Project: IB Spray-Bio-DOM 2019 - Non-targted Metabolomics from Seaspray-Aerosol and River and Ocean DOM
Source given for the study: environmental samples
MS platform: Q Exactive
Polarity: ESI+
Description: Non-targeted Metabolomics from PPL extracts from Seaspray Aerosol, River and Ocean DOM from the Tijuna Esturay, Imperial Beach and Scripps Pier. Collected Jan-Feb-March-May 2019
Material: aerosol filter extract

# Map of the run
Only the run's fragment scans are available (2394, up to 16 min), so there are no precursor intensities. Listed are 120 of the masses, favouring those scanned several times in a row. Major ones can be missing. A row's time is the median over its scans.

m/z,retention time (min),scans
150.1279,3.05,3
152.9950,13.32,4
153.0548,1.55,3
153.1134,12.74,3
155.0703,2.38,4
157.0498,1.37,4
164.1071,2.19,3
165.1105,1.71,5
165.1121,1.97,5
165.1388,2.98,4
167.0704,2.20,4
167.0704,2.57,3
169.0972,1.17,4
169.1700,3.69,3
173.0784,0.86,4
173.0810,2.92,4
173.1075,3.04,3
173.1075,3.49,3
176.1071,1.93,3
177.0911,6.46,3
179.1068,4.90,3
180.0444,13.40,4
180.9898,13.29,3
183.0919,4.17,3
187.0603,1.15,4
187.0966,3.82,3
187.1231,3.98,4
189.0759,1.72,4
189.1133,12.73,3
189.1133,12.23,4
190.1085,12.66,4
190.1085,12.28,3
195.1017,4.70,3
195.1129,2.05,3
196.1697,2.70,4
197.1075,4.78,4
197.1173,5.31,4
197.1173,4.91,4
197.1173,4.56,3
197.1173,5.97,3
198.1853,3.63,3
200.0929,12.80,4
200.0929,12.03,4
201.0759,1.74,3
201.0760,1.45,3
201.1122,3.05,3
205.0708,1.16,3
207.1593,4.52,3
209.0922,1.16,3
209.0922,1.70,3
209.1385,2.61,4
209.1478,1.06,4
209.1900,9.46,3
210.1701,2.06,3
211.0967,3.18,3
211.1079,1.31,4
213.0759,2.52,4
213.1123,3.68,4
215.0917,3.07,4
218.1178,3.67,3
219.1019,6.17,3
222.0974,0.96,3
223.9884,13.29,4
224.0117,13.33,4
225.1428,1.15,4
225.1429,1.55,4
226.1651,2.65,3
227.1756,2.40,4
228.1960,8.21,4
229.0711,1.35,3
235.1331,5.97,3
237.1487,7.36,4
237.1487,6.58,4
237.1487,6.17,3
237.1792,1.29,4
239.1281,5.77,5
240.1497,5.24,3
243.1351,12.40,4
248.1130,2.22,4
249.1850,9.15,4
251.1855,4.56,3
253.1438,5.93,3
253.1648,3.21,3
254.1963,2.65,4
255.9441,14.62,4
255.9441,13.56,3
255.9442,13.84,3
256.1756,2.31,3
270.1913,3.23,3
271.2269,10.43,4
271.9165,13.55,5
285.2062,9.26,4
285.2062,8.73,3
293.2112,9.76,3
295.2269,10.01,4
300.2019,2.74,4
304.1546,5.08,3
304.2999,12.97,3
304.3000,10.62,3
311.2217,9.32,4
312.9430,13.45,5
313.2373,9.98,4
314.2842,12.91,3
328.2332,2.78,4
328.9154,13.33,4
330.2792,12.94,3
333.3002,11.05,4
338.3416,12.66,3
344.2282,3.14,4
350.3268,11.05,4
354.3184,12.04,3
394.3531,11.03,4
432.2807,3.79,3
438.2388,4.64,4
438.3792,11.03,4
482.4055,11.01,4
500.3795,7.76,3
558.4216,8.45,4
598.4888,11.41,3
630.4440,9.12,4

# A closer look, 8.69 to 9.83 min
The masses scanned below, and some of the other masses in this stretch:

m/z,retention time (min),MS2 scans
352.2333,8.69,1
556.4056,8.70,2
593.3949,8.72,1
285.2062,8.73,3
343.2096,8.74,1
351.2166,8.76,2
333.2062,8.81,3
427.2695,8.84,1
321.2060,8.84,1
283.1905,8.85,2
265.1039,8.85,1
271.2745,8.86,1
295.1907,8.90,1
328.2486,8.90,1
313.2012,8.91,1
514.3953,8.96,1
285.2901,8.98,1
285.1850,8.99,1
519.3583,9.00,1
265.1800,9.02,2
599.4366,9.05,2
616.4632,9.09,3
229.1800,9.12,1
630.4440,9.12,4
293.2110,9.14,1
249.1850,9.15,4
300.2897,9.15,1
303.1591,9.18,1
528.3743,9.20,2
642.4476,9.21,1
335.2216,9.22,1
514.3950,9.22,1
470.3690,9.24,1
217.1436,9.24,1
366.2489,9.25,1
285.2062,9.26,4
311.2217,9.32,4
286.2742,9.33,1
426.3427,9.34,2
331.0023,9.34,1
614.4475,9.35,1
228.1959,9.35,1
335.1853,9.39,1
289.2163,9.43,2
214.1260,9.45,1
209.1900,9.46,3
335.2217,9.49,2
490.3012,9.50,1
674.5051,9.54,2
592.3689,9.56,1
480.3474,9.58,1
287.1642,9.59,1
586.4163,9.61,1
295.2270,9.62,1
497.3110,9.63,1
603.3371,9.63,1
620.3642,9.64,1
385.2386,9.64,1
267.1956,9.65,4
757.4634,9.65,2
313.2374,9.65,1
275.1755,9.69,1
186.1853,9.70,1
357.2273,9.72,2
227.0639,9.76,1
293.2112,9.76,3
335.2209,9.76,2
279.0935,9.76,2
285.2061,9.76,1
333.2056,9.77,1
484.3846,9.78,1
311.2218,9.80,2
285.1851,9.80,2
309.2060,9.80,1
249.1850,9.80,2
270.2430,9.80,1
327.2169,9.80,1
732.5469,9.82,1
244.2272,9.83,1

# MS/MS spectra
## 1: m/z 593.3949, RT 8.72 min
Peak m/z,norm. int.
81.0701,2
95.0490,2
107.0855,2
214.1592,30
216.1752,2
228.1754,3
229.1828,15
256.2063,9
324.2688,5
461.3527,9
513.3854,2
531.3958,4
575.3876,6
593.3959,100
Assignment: Formula C36H52N2O5 ([M+H]+), rings plus double bonds: 12. No structure assigned.
Peak formulas, by exact mass: m/z 81.0701 C6H9+ | m/z 95.0490 C6H7O+ | m/z 107.0855 C8H11+ | m/z 214.1592 C15H20N+ | m/z 216.1752 C15H22N+ | m/z 228.1754 C16H22N+ | m/z 229.1828 C16H23N+• | m/z 256.2063 C18H26N+ | m/z 324.2688 C23H34N+ | m/z 461.3527 C31H45N2O+ | m/z 513.3854 C35H49N2O+ (CH4O4 lost) | m/z 531.3958 C35H51N2O2+ (CH2O3 lost) | m/z 593.3959 C36H53N2O5+ precursor

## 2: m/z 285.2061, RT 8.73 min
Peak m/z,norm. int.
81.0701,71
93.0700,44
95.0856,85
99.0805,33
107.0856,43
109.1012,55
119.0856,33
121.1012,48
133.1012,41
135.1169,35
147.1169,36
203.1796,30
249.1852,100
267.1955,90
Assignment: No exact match. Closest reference: FA 18:2;O3 ([M+H-H2O]+ 311.2217), shifted by -26.0157 (-C2H2). Ion formula C16H29O4+. The formula is firmer than the structure.
Peak formulas, by exact mass: m/z 81.0701 C6H9+ | m/z 93.0700 C7H9+ | m/z 95.0856 C7H11+ | m/z 99.0805 C6H11O+ | m/z 107.0856 C8H11+ | m/z 109.1012 C8H13+ | m/z 119.0856 C9H11+ | m/z 135.1169 C10H15+ | m/z 147.1169 C11H15+ | m/z 203.1796 C15H23+ | m/z 249.1852 C16H25O2+ (2 H2O lost) | m/z 267.1955 C16H27O3+ (H2O lost)

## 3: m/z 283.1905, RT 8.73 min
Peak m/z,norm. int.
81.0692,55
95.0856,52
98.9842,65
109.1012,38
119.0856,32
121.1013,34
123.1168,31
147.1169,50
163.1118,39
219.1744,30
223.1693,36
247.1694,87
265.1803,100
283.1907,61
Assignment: Composition C16H27O4+; not identified further.
Peak formulas, by exact mass: m/z 81.0692 C6H9+ | m/z 95.0856 C7H11+ | m/z 109.1012 C8H13+ | m/z 119.0856 C9H11+ | m/z 123.1168 C9H15+ | m/z 147.1169 C11H15+ | m/z 163.1118 C11H15O+ | m/z 219.1744 C15H23O+ (CH2O2 + H2O lost) | m/z 223.1693 C14H23O2+ (C2H4O2 lost) | m/z 247.1694 C16H23O2+ (2 H2O lost) | m/z 265.1803 C16H25O3+ (H2O lost) | m/z 283.1907 C16H27O4+ precursor

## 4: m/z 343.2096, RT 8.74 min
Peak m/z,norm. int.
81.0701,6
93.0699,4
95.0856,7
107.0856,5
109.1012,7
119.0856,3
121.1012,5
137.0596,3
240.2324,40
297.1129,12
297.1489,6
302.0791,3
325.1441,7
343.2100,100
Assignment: By mass alone: 119.0856 C9H11+, 109.1012 C8H13+, 107.0856 C8H11+, 95.0856 C7H11+, 93.0699 C7H9+, 81.0701 C6H9+.

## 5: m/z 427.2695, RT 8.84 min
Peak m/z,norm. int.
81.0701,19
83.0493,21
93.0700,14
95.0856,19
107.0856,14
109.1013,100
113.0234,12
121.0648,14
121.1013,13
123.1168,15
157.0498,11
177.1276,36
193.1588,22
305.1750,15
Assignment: Ion C23H39O7+, likely [M+H]+ of C23H38O7; structure open.
Peak formulas, by exact mass: m/z 81.0701 C6H9+ | m/z 83.0493 C5H7O+ | m/z 93.0700 C7H9+ | m/z 95.0856 C7H11+ | m/z 107.0856 C8H11+ | m/z 109.1013 C8H13+ | m/z 113.0234 C5H5O3+ | m/z 121.0648 C8H9O+ | m/z 123.1168 C9H15+ | m/z 157.0498 C7H9O4+ | m/z 177.1276 C12H17O+ | m/z 193.1588 C13H21O+

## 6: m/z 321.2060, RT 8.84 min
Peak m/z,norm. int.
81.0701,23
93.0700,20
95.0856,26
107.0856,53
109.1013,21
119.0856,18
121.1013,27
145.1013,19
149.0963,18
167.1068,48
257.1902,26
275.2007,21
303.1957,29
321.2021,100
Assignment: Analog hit: FA 18:2;O3 | [M+H-2H2O]+ | delta +27.9949 | +CO. That gives C19H29O4+. Treat the relationship as a lead only.
Peak formulas, by exact mass: m/z 81.0701 C6H9+ | m/z 93.0700 C7H9+ | m/z 95.0856 C7H11+ | m/z 107.0856 C8H11+ | m/z 109.1013 C8H13+ | m/z 119.0856 C9H11+ | m/z 145.1013 C11H13+ | m/z 149.0963 C10H13O+ | m/z 257.1902 C18H25O+ (CH2O2 + H2O lost) | m/z 275.2007 C18H27O2+ (CH2O2 lost) | m/z 303.1957 C19H27O3+ (H2O lost)

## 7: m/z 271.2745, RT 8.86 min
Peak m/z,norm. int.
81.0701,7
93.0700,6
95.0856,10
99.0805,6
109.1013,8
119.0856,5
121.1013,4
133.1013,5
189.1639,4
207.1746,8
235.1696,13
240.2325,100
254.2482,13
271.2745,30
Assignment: Ion C16H35N2O+, likely [M+H]+ of C16H34N2O; structure open.
Peak formulas, by exact mass: m/z 81.0701 C6H9+ | m/z 93.0700 C7H9+ | m/z 95.0856 C7H11+ | m/z 99.0805 C6H11O+ | m/z 109.1013 C8H13+ | m/z 119.0856 C9H11+ | m/z 240.2325 C15H30NO+ (CH5N lost) | m/z 254.2482 C16H32NO+ (NH3 lost) | m/z 271.2745 C16H35N2O+ precursor

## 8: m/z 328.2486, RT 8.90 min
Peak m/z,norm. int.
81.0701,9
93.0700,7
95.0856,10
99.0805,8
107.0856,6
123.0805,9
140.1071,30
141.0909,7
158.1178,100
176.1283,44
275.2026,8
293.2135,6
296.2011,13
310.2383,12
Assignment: [M+H]+ of C18H33NO4; probably CC(C)CC1NC(=O)CCCCCCCC(C)OC(=O)CC1O or a near isomer.
Peak formulas, by exact mass: m/z 81.0701 C6H9+ | m/z 93.0700 C7H9+ | m/z 95.0856 C7H11+ | m/z 99.0805 C6H11O+ | m/z 107.0856 C8H11+ | m/z 140.1071 C8H14NO+ | m/z 141.0909 C8H13O2+ | m/z 158.1178 C8H16NO2+ | m/z 176.1283 C8H18NO3+ | m/z 310.2383 C18H32NO3+ (H2O lost)

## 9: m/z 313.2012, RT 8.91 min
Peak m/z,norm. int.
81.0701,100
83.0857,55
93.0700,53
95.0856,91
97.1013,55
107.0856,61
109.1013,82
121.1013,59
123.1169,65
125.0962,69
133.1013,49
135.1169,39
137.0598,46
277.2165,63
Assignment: Ion formula probably C17H29O5+.
Peak formulas, by exact mass: m/z 81.0701 C6H9+ | m/z 83.0857 C6H11+ | m/z 93.0700 C7H9+ | m/z 95.0856 C7H11+ | m/z 97.1013 C7H13+ | m/z 107.0856 C8H11+ | m/z 109.1013 C8H13+ | m/z 123.1169 C9H15+ | m/z 125.0962 C8H13O+ | m/z 135.1169 C10H15+ | m/z 137.0598 C8H9O2+
Candidates for C17H28O5 [M+H]+, with the chance of each: 20% Methynolide, CCC1OC(=O)C(C)C(O)C(C)CC(C)C(=O)C=CC1(C)O | 5% Neomethynolide, CC1CC(C)C(O)C(C)C(=O)OC(C(C)O)C(C)C=CC1=O | 75% none of these

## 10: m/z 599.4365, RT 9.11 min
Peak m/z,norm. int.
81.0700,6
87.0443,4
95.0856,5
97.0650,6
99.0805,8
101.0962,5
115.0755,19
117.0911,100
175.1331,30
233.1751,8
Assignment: PPG (10), CC(O)COC(C)COC(C)COC(C)COC(C)COC(C)COC(C)COC(C)COC(C)COC(C)CO or a close isomer (C30H62O11, [M+H]+). Likely class: Organooxygen compounds.
Peak formulas, by exact mass: m/z 81.0700 C6H9+ | m/z 87.0443 C4H7O2+ | m/z 95.0856 C7H11+ | m/z 97.0650 C6H9O+ | m/z 99.0805 C6H11O+ | m/z 101.0962 C6H13O+ | m/z 115.0755 C6H11O2+ | m/z 117.0911 C6H13O2+ | m/z 175.1331 C9H19O3+ | m/z 233.1751 C12H25O4+
Candidates for C30H62O11 [M+H]+, with the chance of each: 49% PPG (10), CC(O)COC(C)COC(C)COC(C)COC(C)COC(C)COC(C)COC(C)COC(C)COC(C)CO | 9% CC(O)COC(C)COC(C)COC(C)COC(C)COCC(C)OCC(C)OCC(C)OCC(C)OCC(C)O | 42% none of these

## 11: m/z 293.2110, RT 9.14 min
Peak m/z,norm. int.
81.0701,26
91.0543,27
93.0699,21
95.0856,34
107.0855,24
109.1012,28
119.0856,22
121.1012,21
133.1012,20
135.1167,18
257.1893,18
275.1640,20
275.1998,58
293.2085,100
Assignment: Mass differences fit H2O to 275.1998, 2 H2O to 257.1893. Ranked ion formulas (unconfirmed): C18H29O3+ 0.95. Assuming C18H29O3+: assigned ions: 275.1998 C18H27O2+, 257.1893 C18H25O+, 135.1167 C10H15+, 119.0856 C9H11+, 109.1012 C8H13+, 107.0855 C8H11+, 95.0856 C7H11+, 93.0699 C7H9+, 91.0543 C7H7+, 81.0701 C6H9+. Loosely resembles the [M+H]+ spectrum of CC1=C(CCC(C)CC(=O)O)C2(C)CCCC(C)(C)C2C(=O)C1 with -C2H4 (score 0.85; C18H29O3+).

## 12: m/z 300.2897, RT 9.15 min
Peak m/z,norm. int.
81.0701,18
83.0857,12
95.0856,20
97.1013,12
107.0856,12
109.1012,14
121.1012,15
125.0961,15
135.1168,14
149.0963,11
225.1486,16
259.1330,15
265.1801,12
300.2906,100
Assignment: Ion formula probably C18H38NO2+.
Peak formulas, by exact mass: m/z 81.0701 C6H9+ | m/z 83.0857 C6H11+ | m/z 95.0856 C7H11+ | m/z 97.1013 C7H13+ | m/z 107.0856 C8H11+ | m/z 109.1012 C8H13+ | m/z 125.0961 C8H13O+ | m/z 135.1168 C10H15+ | m/z 300.2906 C18H38NO2+ precursor

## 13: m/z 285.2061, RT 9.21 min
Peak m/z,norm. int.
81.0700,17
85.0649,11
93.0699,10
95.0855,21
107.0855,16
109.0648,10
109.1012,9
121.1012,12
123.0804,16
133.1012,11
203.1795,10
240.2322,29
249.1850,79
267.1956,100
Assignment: Composition C16H29O4+; not identified further.
Peak formulas, by exact mass: m/z 81.0700 C6H9+ | m/z 85.0649 C5H9O+ | m/z 93.0699 C7H9+ | m/z 95.0855 C7H11+ | m/z 107.0855 C8H11+ | m/z 109.0648 C7H9O+ | m/z 109.1012 C8H13+ | m/z 203.1795 C15H23+ | m/z 249.1850 C16H25O2+ (2 H2O lost) | m/z 267.1956 C16H27O3+ (H2O lost)

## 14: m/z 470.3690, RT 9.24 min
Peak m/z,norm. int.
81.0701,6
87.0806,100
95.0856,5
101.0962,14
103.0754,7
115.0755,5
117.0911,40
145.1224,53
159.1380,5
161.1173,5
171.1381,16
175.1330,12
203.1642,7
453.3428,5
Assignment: Ion C23H52NO8+, likely [M+NH4]+ of C23H48O8; structure open. Likely class: Organooxygen compounds.
Peak formulas, by exact mass: m/z 81.0701 C6H9+ | m/z 87.0806 C5H11O+ | m/z 95.0856 C7H11+ | m/z 101.0962 C6H13O+ | m/z 103.0754 C5H11O2+ | m/z 115.0755 C6H11O2+ | m/z 117.0911 C6H13O2+ | m/z 145.1224 C8H17O2+ | m/z 159.1380 C9H19O2+ | m/z 161.1173 C8H17O3+ | m/z 171.1381 C10H19O2+ | m/z 175.1330 C9H19O3+ | m/z 203.1642 C11H23O3+ | m/z 453.3428 C23H49O8+ (NH3 lost)
Candidates for C23H48O8 [M+NH4]+, with the chance of each: 26% CCOCC(C)OCC(C)OCC(C)OCC(C)OCC(C)OCC(C)OCC(C)O | 7% CCOC(C)COC(C)COC(C)COC(C)COC(C)COC(C)COC(C)CO | 67% none of these

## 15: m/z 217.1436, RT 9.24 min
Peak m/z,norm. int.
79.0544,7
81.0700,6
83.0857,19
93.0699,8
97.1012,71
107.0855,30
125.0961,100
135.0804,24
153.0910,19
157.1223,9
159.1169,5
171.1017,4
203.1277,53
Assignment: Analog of Azelaic acid (O=C(O)CCCCCCCC(=O)O); mass difference +28.0313, +C2H4. Formula C11H20O4, [M+H]+. The link is tentative.
Peak formulas, by exact mass: m/z 79.0544 C6H7+ | m/z 81.0700 C6H9+ | m/z 83.0857 C6H11+ | m/z 93.0699 C7H9+ | m/z 97.1012 C7H13+ | m/z 107.0855 C8H11+ | m/z 125.0961 C8H13O+ (C3H8O3 lost) | m/z 135.0804 C9H11O+ | m/z 153.0910 C9H13O2+ | m/z 171.1017 C9H15O3+ (C2H6O lost)

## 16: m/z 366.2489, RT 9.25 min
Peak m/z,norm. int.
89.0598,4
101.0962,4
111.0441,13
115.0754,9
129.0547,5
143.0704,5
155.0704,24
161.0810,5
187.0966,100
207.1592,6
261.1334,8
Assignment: Ion C17H36NO7+, likely [M+NH4]+ of C17H32O7; structure open.
Peak formulas, by exact mass: m/z 89.0598 C4H9O2+ | m/z 101.0962 C6H13O+ | m/z 111.0441 C6H7O2+ | m/z 115.0754 C6H11O2+ | m/z 129.0547 C6H9O3+ | m/z 143.0704 C7H11O3+ | m/z 155.0704 C8H11O3+ | m/z 161.0810 C7H13O4+ | m/z 187.0966 C9H15O4+ | m/z 207.1592 C10H23O4+
Candidates for C17H32O7 [M+NH4]+, with the chance of each: 15% CCCCOCCOCCOCCOC(=O)CCCCC(=O)OC (in silico) | 85% none of these

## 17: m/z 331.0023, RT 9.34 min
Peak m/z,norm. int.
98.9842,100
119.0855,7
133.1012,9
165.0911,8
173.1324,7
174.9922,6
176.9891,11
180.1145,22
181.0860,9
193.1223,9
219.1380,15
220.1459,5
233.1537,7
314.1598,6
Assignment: By mass alone: 119.0855 C9H11+.

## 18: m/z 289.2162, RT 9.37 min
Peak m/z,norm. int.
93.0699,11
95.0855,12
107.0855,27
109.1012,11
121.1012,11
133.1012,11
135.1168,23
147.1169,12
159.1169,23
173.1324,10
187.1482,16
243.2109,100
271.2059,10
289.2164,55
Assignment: Composition C19H29O2+; not identified further.
Peak formulas, by exact mass: m/z 93.0699 C7H9+ | m/z 95.0855 C7H11+ | m/z 107.0855 C8H11+ | m/z 109.1012 C8H13+ | m/z 135.1168 C10H15+ | m/z 147.1169 C11H15+ | m/z 159.1169 C12H15+ | m/z 173.1324 C13H17+ | m/z 187.1482 C14H19+ | m/z 243.2109 C18H27+ (CH2O2 lost) | m/z 271.2059 C19H27O+ (H2O lost) | m/z 289.2164 C19H29O2+ precursor

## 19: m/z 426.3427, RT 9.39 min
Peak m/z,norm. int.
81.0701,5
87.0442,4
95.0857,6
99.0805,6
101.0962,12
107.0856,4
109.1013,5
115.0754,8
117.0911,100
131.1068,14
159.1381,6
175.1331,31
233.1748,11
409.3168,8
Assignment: Ion C21H48NO7+, likely [M+NH4]+ of C21H44O7; structure open. Likely class: Organooxygen compounds.
Peak formulas, by exact mass: m/z 81.0701 C6H9+ | m/z 87.0442 C4H7O2+ | m/z 95.0857 C7H11+ | m/z 99.0805 C6H11O+ | m/z 101.0962 C6H13O+ | m/z 107.0856 C8H11+ | m/z 109.1013 C8H13+ | m/z 115.0754 C6H11O2+ | m/z 117.0911 C6H13O2+ | m/z 131.1068 C7H15O2+ | m/z 159.1381 C9H19O2+ | m/z 175.1331 C9H19O3+ | m/z 233.1748 C12H25O4+ | m/z 409.3168 C21H45O7+ (NH3 lost)
Candidates for C21H44O7 [M+NH4]+, with the chance of each: 14% CC(O)COC(C)COC(C)COC(C)COC(C)COC(C)COC(C)C (in silico) | 6% CC(C)OC(C)COC(C)COC(C)COC(C)COC(C)COC(C)CO | 5% CCCOCC(C)OCC(C)OCC(C)OCC(C)OCC(C)OCC(C)O (in silico) | 3% CCCOC(C)COC(C)COC(C)COC(C)COC(C)COC(C)CO (in silico) | 72% none of these

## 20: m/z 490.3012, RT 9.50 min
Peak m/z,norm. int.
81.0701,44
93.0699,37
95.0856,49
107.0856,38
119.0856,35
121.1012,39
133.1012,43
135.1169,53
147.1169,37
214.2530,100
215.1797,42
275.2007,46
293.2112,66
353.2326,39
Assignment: Composition C24H44NO9+; not identified further. Likely class: Carboxylic acids and derivatives.
Peak formulas, by exact mass: m/z 81.0701 C6H9+ | m/z 93.0699 C7H9+ | m/z 95.0856 C7H11+ | m/z 107.0856 C8H11+ | m/z 119.0856 C9H11+ | m/z 135.1169 C10H15+ | m/z 147.1169 C11H15+ | m/z 214.2530 C14H32N+ | m/z 215.1797 C16H23+ | m/z 293.2112 C18H29O3+ | m/z 353.2326 C20H33O5+

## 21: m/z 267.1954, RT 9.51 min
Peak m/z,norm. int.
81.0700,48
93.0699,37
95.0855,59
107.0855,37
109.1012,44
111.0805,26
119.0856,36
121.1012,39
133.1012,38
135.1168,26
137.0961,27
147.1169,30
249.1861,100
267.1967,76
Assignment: Composition C16H27O3+; not identified further.
Peak formulas, by exact mass: m/z 81.0700 C6H9+ | m/z 93.0699 C7H9+ | m/z 95.0855 C7H11+ | m/z 107.0855 C8H11+ | m/z 109.1012 C8H13+ | m/z 111.0805 C7H11O+ | m/z 119.0856 C9H11+ | m/z 135.1168 C10H15+ | m/z 137.0961 C9H13O+ | m/z 147.1169 C11H15+ | m/z 267.1967 C16H27O3+ precursor

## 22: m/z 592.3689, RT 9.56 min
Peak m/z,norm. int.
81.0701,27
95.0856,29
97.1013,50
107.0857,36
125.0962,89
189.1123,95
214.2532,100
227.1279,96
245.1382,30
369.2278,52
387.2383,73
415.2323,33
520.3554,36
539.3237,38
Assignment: Ranked ion formulas (unconfirmed): C29H54NO11+ 0.65. Assuming C29H54NO11+: fragment formulas: 415.2323 C21H35O8+, 387.2383 C20H35O7+, 369.2278 C20H33O6+, 245.1382 C12H21O5+, 227.1279 C12H19O4+, 214.2532 C14H32N+, 189.1123 C9H17O4+, 125.0962 C8H13O+, 107.0857 C8H11+, 97.1013 C7H13+, 95.0856 C7H11+, 81.0701 C6H9+.

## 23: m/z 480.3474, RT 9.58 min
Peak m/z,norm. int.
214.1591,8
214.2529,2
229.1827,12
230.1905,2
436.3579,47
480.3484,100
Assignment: Ion formula probably C31H46NO3+.
Peak formulas, by exact mass: m/z 214.1591 C15H20N+ | m/z 214.2529 C14H32N+ | m/z 229.1827 C16H23N+• | m/z 230.1905 C16H24N+ | m/z 436.3579 C30H46NO+ (CO2 lost) | m/z 480.3484 C31H46NO3+ precursor
Candidates for C31H45NO3 [M+H]+, with the chance of each: 27% CC1(C)CCC2(C(=O)O)CCC3(C)C(=CCC4C5(C)Cc6cnoc6C(C)(C)C5CCC43C)C2C1 | 14% CC1CCC2(C(=O)O)CCC3(C)C(=CCC4C5(C)Cc6cnoc6C(C)(C)C5CCC43C)C2C1C | 59% none of these

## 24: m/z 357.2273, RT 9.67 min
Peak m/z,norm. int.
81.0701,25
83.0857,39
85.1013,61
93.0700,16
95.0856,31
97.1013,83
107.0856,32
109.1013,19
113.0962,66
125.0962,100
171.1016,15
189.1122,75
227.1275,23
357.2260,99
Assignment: Ion formula probably C19H33O6+. Another ion of the same compound would help confirm this.
Peak formulas, by exact mass: m/z 81.0701 C6H9+ | m/z 83.0857 C6H11+ | m/z 85.1013 C6H13+ | m/z 93.0700 C7H9+ | m/z 95.0856 C7H11+ | m/z 97.1013 C7H13+ | m/z 107.0856 C8H11+ | m/z 109.1013 C8H13+ | m/z 113.0962 C7H13O+ | m/z 125.0962 C8H13O+ | m/z 171.1016 C9H15O3+ | m/z 189.1122 C9H17O4+ | m/z 227.1275 C12H19O4+ | m/z 357.2260 C19H33O6+ precursor

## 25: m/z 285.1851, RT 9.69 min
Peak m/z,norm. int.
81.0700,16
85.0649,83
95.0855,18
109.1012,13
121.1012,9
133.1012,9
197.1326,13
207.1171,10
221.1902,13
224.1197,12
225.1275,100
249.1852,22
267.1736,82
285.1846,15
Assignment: Composition C19H25O2+; not identified further. A better scan would help confirm this.
Peak formulas, by exact mass: m/z 81.0700 C6H9+ | m/z 85.0649 C5H9O+ | m/z 95.0855 C7H11+ | m/z 109.1012 C8H13+ | m/z 197.1326 C15H17+ (C4H8O2 lost) | m/z 207.1171 C16H15+ | m/z 224.1197 C16H16O+• | m/z 225.1275 C16H17O+ (C3H8O lost) | m/z 267.1736 C19H23O+ (H2O lost) | m/z 285.1846 C19H25O2+ precursor

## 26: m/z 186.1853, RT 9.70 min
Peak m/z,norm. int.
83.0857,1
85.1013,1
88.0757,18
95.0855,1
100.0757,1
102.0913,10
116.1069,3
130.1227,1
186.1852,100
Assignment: Composition C11H24NO+; not identified further.
Peak formulas, by exact mass: m/z 83.0857 C6H11+ | m/z 85.1013 C6H13+ | m/z 88.0757 C4H10NO+ (C7H14 lost) | m/z 95.0855 C7H11+ | m/z 100.0757 C5H10NO+ (C6H14 lost) | m/z 102.0913 C5H12NO+ (C6H12 lost) | m/z 116.1069 C6H14NO+ (C5H10 lost) | m/z 130.1227 C7H16NO+ (C4H8 lost) | m/z 186.1852 C11H24NO+ precursor

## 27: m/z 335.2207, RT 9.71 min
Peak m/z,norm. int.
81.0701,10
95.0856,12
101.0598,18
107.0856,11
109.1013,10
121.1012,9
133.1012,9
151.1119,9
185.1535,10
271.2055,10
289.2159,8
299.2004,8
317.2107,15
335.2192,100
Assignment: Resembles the [M+H-2H2O]+ spectrum of FA 18:2;O3 (m/z 293.2111); the precursor differs by +C2H2O. Ion formula C20H31O4+. The scaffold is a hypothesis.
Peak formulas, by exact mass: m/z 81.0701 C6H9+ | m/z 95.0856 C7H11+ | m/z 107.0856 C8H11+ | m/z 109.1013 C8H13+ | m/z 151.1119 C10H15O+ | m/z 271.2055 C19H27O+ (CH2O2 + H2O lost) | m/z 289.2159 C19H29O2+ (CH2O2 lost) | m/z 299.2004 C20H27O2+ (2 H2O lost) | m/z 317.2107 C20H29O3+ (H2O lost) | m/z 335.2192 C20H31O4+ precursor

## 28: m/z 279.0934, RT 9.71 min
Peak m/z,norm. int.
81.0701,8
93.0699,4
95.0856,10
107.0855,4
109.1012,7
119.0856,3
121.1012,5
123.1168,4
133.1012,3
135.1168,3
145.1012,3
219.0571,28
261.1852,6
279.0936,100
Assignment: Ion formula probably C18H16OP+. The call may need more than this one scan.

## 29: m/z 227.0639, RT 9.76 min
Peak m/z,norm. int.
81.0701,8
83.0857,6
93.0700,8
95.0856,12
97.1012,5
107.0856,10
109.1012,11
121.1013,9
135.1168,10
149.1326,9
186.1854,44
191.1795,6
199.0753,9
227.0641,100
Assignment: Unassigned.

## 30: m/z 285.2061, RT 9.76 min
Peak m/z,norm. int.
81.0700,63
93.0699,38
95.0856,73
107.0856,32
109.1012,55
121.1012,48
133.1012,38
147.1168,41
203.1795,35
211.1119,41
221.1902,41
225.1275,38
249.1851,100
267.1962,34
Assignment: Composition C16H29O4+; not identified further.
Peak formulas, by exact mass: m/z 81.0700 C6H9+ | m/z 93.0699 C7H9+ | m/z 95.0856 C7H11+ | m/z 107.0856 C8H11+ | m/z 109.1012 C8H13+ | m/z 147.1168 C11H15+ | m/z 203.1795 C15H23+ | m/z 221.1902 C15H25O+ (CH2O2 + H2O lost) | m/z 249.1851 C16H25O2+ (2 H2O lost) | m/z 267.1962 C16H27O3+ (H2O lost)

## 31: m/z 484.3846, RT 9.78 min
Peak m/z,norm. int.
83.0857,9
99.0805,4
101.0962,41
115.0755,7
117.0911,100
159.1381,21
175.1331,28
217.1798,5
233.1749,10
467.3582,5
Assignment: Ion C24H54NO8+, likely [M+NH4]+ of C24H50O8; structure open. Likely class: Organooxygen compounds.
Peak formulas, by exact mass: m/z 83.0857 C6H11+ | m/z 99.0805 C6H11O+ | m/z 101.0962 C6H13O+ | m/z 115.0755 C6H11O2+ | m/z 117.0911 C6H13O2+ | m/z 159.1381 C9H19O2+ | m/z 175.1331 C9H19O3+ | m/z 217.1798 C12H25O3+ | m/z 233.1749 C12H25O4+ | m/z 467.3582 C24H51O8+ (NH3 lost)
Candidates for C24H50O8 [M+NH4]+, with the chance of each: 20% CCCOC(C)COC(C)COC(C)COC(C)COC(C)COC(C)COC(C)CO | 14% CC(O)COC(C)COC(C)COC(C)COC(C)COC(C)COC(C)COC(C)C (in silico) | 66% none of these

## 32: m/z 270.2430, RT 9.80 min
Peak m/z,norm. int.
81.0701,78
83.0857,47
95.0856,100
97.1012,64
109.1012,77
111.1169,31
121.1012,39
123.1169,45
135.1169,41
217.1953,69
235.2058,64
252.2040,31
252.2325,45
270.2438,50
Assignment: Composition C16H32NO2+; not identified further.
Peak formulas, by exact mass: m/z 81.0701 C6H9+ | m/z 83.0857 C6H11+ | m/z 95.0856 C7H11+ | m/z 97.1012 C7H13+ | m/z 109.1012 C8H13+ | m/z 111.1169 C8H15+ | m/z 123.1169 C9H15+ | m/z 135.1169 C10H15+ | m/z 217.1953 C16H25+ (2 H2O + NH3 lost) | m/z 235.2058 C16H27O+ (H2O + NH3 lost) | m/z 252.2325 C16H30NO+ (H2O lost) | m/z 270.2438 C16H32NO2+ precursor

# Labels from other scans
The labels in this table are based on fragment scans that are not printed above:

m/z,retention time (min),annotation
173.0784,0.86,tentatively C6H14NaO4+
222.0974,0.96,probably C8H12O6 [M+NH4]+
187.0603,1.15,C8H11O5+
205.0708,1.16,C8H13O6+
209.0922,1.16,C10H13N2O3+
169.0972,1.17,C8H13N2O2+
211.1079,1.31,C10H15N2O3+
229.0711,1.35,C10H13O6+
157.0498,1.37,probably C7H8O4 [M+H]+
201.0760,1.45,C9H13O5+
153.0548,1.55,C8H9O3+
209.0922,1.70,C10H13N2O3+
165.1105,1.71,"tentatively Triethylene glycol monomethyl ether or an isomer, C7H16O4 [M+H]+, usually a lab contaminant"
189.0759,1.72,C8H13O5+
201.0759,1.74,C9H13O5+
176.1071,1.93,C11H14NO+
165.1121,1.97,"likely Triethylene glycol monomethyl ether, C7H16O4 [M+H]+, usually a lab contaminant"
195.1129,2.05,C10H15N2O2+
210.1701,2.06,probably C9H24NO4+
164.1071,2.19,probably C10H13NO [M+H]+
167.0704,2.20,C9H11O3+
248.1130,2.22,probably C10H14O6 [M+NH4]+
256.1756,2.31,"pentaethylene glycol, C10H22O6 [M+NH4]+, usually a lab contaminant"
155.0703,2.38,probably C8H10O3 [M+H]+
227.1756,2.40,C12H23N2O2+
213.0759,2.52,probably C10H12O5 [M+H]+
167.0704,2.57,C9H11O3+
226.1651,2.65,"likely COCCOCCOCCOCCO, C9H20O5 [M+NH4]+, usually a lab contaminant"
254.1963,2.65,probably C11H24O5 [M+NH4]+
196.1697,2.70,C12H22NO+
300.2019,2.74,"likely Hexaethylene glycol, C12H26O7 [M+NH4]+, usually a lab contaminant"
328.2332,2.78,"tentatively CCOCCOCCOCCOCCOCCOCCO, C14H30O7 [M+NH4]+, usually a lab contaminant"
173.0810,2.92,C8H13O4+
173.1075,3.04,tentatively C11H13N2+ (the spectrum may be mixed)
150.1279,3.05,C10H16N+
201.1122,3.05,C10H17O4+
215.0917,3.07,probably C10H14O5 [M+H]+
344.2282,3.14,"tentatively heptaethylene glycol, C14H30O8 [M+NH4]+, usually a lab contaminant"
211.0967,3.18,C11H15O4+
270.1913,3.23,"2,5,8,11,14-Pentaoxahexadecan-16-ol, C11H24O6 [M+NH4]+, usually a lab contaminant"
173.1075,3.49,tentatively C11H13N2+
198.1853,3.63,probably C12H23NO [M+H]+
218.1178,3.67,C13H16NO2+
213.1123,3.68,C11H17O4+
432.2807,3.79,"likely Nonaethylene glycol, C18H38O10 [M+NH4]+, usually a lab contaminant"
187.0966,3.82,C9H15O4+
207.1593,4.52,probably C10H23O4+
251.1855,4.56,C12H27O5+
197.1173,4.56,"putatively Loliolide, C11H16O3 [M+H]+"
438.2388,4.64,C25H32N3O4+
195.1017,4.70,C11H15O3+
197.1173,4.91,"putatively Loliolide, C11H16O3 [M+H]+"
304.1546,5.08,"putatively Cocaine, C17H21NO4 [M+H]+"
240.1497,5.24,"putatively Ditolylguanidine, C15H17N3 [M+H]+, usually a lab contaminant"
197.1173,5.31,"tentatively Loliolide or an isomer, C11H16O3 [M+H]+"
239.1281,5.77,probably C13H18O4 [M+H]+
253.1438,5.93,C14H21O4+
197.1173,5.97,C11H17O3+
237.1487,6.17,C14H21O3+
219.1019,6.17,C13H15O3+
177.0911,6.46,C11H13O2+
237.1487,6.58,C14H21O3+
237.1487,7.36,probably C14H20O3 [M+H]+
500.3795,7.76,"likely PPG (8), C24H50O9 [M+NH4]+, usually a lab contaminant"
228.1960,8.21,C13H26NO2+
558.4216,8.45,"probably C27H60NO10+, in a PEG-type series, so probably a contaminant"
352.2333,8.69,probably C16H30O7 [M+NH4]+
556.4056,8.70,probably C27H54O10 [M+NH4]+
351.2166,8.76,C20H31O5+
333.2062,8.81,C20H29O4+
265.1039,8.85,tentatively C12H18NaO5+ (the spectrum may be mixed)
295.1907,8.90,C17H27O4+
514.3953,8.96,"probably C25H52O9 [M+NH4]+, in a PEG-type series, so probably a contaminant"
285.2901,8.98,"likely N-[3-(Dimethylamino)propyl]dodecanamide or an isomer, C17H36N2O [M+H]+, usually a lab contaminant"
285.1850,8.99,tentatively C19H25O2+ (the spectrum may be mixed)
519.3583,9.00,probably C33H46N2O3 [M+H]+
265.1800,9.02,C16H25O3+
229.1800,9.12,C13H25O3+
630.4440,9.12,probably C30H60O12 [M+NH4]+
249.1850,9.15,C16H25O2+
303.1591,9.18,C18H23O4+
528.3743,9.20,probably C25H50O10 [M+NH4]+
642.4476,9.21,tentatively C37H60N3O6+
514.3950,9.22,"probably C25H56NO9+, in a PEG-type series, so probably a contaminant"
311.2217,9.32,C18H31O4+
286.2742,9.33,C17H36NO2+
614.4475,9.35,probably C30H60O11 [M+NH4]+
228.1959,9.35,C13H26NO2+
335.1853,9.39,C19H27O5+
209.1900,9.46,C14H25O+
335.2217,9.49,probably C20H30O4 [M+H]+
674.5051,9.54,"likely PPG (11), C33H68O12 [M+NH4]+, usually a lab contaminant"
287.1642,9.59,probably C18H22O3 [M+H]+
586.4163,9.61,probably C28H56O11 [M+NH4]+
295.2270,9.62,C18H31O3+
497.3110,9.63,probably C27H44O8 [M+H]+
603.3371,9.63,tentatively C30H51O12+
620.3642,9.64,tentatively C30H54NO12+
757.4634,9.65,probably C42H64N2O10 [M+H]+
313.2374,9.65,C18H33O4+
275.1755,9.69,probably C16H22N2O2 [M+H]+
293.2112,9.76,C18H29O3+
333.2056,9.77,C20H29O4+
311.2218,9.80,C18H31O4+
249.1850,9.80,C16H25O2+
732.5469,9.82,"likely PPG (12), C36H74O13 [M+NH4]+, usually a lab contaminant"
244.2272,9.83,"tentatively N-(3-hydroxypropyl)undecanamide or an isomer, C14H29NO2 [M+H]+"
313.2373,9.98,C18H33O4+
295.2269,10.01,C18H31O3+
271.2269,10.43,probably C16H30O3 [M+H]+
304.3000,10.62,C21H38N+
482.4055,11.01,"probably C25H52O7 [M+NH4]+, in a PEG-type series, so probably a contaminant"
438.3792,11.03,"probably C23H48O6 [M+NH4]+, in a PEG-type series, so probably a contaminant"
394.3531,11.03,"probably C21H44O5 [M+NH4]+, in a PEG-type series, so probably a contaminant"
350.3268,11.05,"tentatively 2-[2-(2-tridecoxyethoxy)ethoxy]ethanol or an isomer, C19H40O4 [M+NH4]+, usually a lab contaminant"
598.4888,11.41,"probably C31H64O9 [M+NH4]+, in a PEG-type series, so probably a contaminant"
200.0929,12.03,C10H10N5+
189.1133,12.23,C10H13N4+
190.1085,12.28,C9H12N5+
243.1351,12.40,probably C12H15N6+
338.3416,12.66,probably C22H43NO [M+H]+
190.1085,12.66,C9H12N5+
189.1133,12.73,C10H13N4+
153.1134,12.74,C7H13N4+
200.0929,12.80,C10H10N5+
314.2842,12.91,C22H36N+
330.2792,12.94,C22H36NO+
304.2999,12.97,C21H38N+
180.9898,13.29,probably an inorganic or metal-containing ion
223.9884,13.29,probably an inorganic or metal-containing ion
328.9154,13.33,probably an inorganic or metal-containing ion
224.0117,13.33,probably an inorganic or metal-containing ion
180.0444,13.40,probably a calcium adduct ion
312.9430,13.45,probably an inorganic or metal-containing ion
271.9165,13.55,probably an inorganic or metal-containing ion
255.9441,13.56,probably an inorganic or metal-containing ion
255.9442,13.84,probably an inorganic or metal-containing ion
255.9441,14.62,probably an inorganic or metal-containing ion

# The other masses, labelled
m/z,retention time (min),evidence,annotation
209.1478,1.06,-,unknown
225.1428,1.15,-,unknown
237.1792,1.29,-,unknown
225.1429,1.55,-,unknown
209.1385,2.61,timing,"probably [M+H]+ of the molecule that gives 226.1651 (likely COCCOCCOCCOCCO), usually a lab contaminant"
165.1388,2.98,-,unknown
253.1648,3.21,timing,"probably [M+H]+ of the molecule that gives 270.1913 (2,5,8,11,14-Pentaoxahexadecan-16-ol), usually a lab contaminant"
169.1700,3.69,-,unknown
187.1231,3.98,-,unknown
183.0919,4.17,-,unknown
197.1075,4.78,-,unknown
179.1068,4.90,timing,probably [M+H-H2O]+ of the molecule that gives 197.1173 (putatively Loliolide)
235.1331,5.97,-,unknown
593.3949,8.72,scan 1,probably C36H52N2O5 [M+H]+
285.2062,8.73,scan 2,C16H29O4+
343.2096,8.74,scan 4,unknown
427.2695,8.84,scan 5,probably C23H38O7 [M+H]+
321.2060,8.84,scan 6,C19H29O4+
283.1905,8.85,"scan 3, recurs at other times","C16H27O4+ (perhaps background, or a peak's tail)"
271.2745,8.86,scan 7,probably C16H34N2O [M+H]+
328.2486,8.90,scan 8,"likely CC(C)CC1NC(=O)CCCCCCCC(C)OC(=O)CC1O or an isomer, C18H33NO4 [M+H]+"
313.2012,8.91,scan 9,tentatively C17H29O5+
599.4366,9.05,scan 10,"PPG (10) or an isomer, C30H62O11 [M+H]+, usually a lab contaminant"
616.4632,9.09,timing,"probably [M+NH4]+ of the molecule that gives 599.4366 (PPG (10) or an isomer), usually a lab contaminant"
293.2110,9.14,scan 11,unknown
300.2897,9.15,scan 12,tentatively C18H38NO2+
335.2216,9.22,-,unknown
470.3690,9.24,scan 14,"probably C23H48O8 [M+NH4]+, in a PEG-type series, so probably a contaminant"
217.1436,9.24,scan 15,probably C11H20O4 [M+H]+
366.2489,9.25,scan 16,probably C17H32O7 [M+NH4]+
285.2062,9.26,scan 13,C16H29O4+
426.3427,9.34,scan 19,"probably C21H44O7 [M+NH4]+, in a PEG-type series, so probably a contaminant"
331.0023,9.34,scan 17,unknown
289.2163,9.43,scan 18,C19H29O2+
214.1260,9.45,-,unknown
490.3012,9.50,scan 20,C24H44NO9+
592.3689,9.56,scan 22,unknown
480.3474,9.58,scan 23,tentatively C31H46NO3+
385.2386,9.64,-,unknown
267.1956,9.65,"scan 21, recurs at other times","C16H27O3+ (perhaps background, or a peak's tail)"
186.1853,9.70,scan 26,C11H24NO+
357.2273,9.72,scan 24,tentatively C19H33O6+
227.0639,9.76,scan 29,unknown
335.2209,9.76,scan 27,C20H31O4+
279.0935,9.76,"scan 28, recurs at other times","tentatively C18H16OP+ (perhaps background, or a peak's tail)"
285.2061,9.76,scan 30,C16H29O4+
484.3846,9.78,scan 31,"probably C24H50O8 [M+NH4]+, in a PEG-type series, so probably a contaminant"
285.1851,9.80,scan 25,probably C19H25O2+
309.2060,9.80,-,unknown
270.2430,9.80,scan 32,C16H32NO2+
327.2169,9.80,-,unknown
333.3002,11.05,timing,"probably [M+H]+ of the molecule that gives 350.3268 (tentatively 2-[2-(2-tridecoxyethoxy)ethoxy]ethanol or an isomer), usually a lab contaminant"
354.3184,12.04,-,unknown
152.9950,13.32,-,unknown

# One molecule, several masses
- At 2.65 min, 2 masses probably come from one molecule, likely COCCOCCOCCOCCO (C9H20O5), usually a lab contaminant: 226.1651 [M+NH4]+ and 209.1385 [M+H]+.
- At 3.23 min, 2 masses probably come from one molecule, 2,5,8,11,14-Pentaoxahexadecan-16-ol (C11H24O6), usually a lab contaminant: 270.1913 [M+NH4]+ and 253.1648 [M+H]+.
- At 4.91 min, 2 masses probably come from one molecule, putatively Loliolide (C11H16O3): 197.1173 [M+H]+ and 179.1068 [M+H-H2O]+.
- At 9.05 min, 2 masses probably come from one molecule, PPG (10) or an isomer (C30H62O11), usually a lab contaminant: 599.4366 [M+H]+ and 616.4632 [M+NH4]+.
- At 11.05 min, 2 masses probably come from one molecule, tentatively 2-[2-(2-tridecoxyethoxy)ethoxy]ethanol or an isomer (C19H40O4), usually a lab contaminant: 350.3268 [M+NH4]+ and 333.3002 [M+H]+.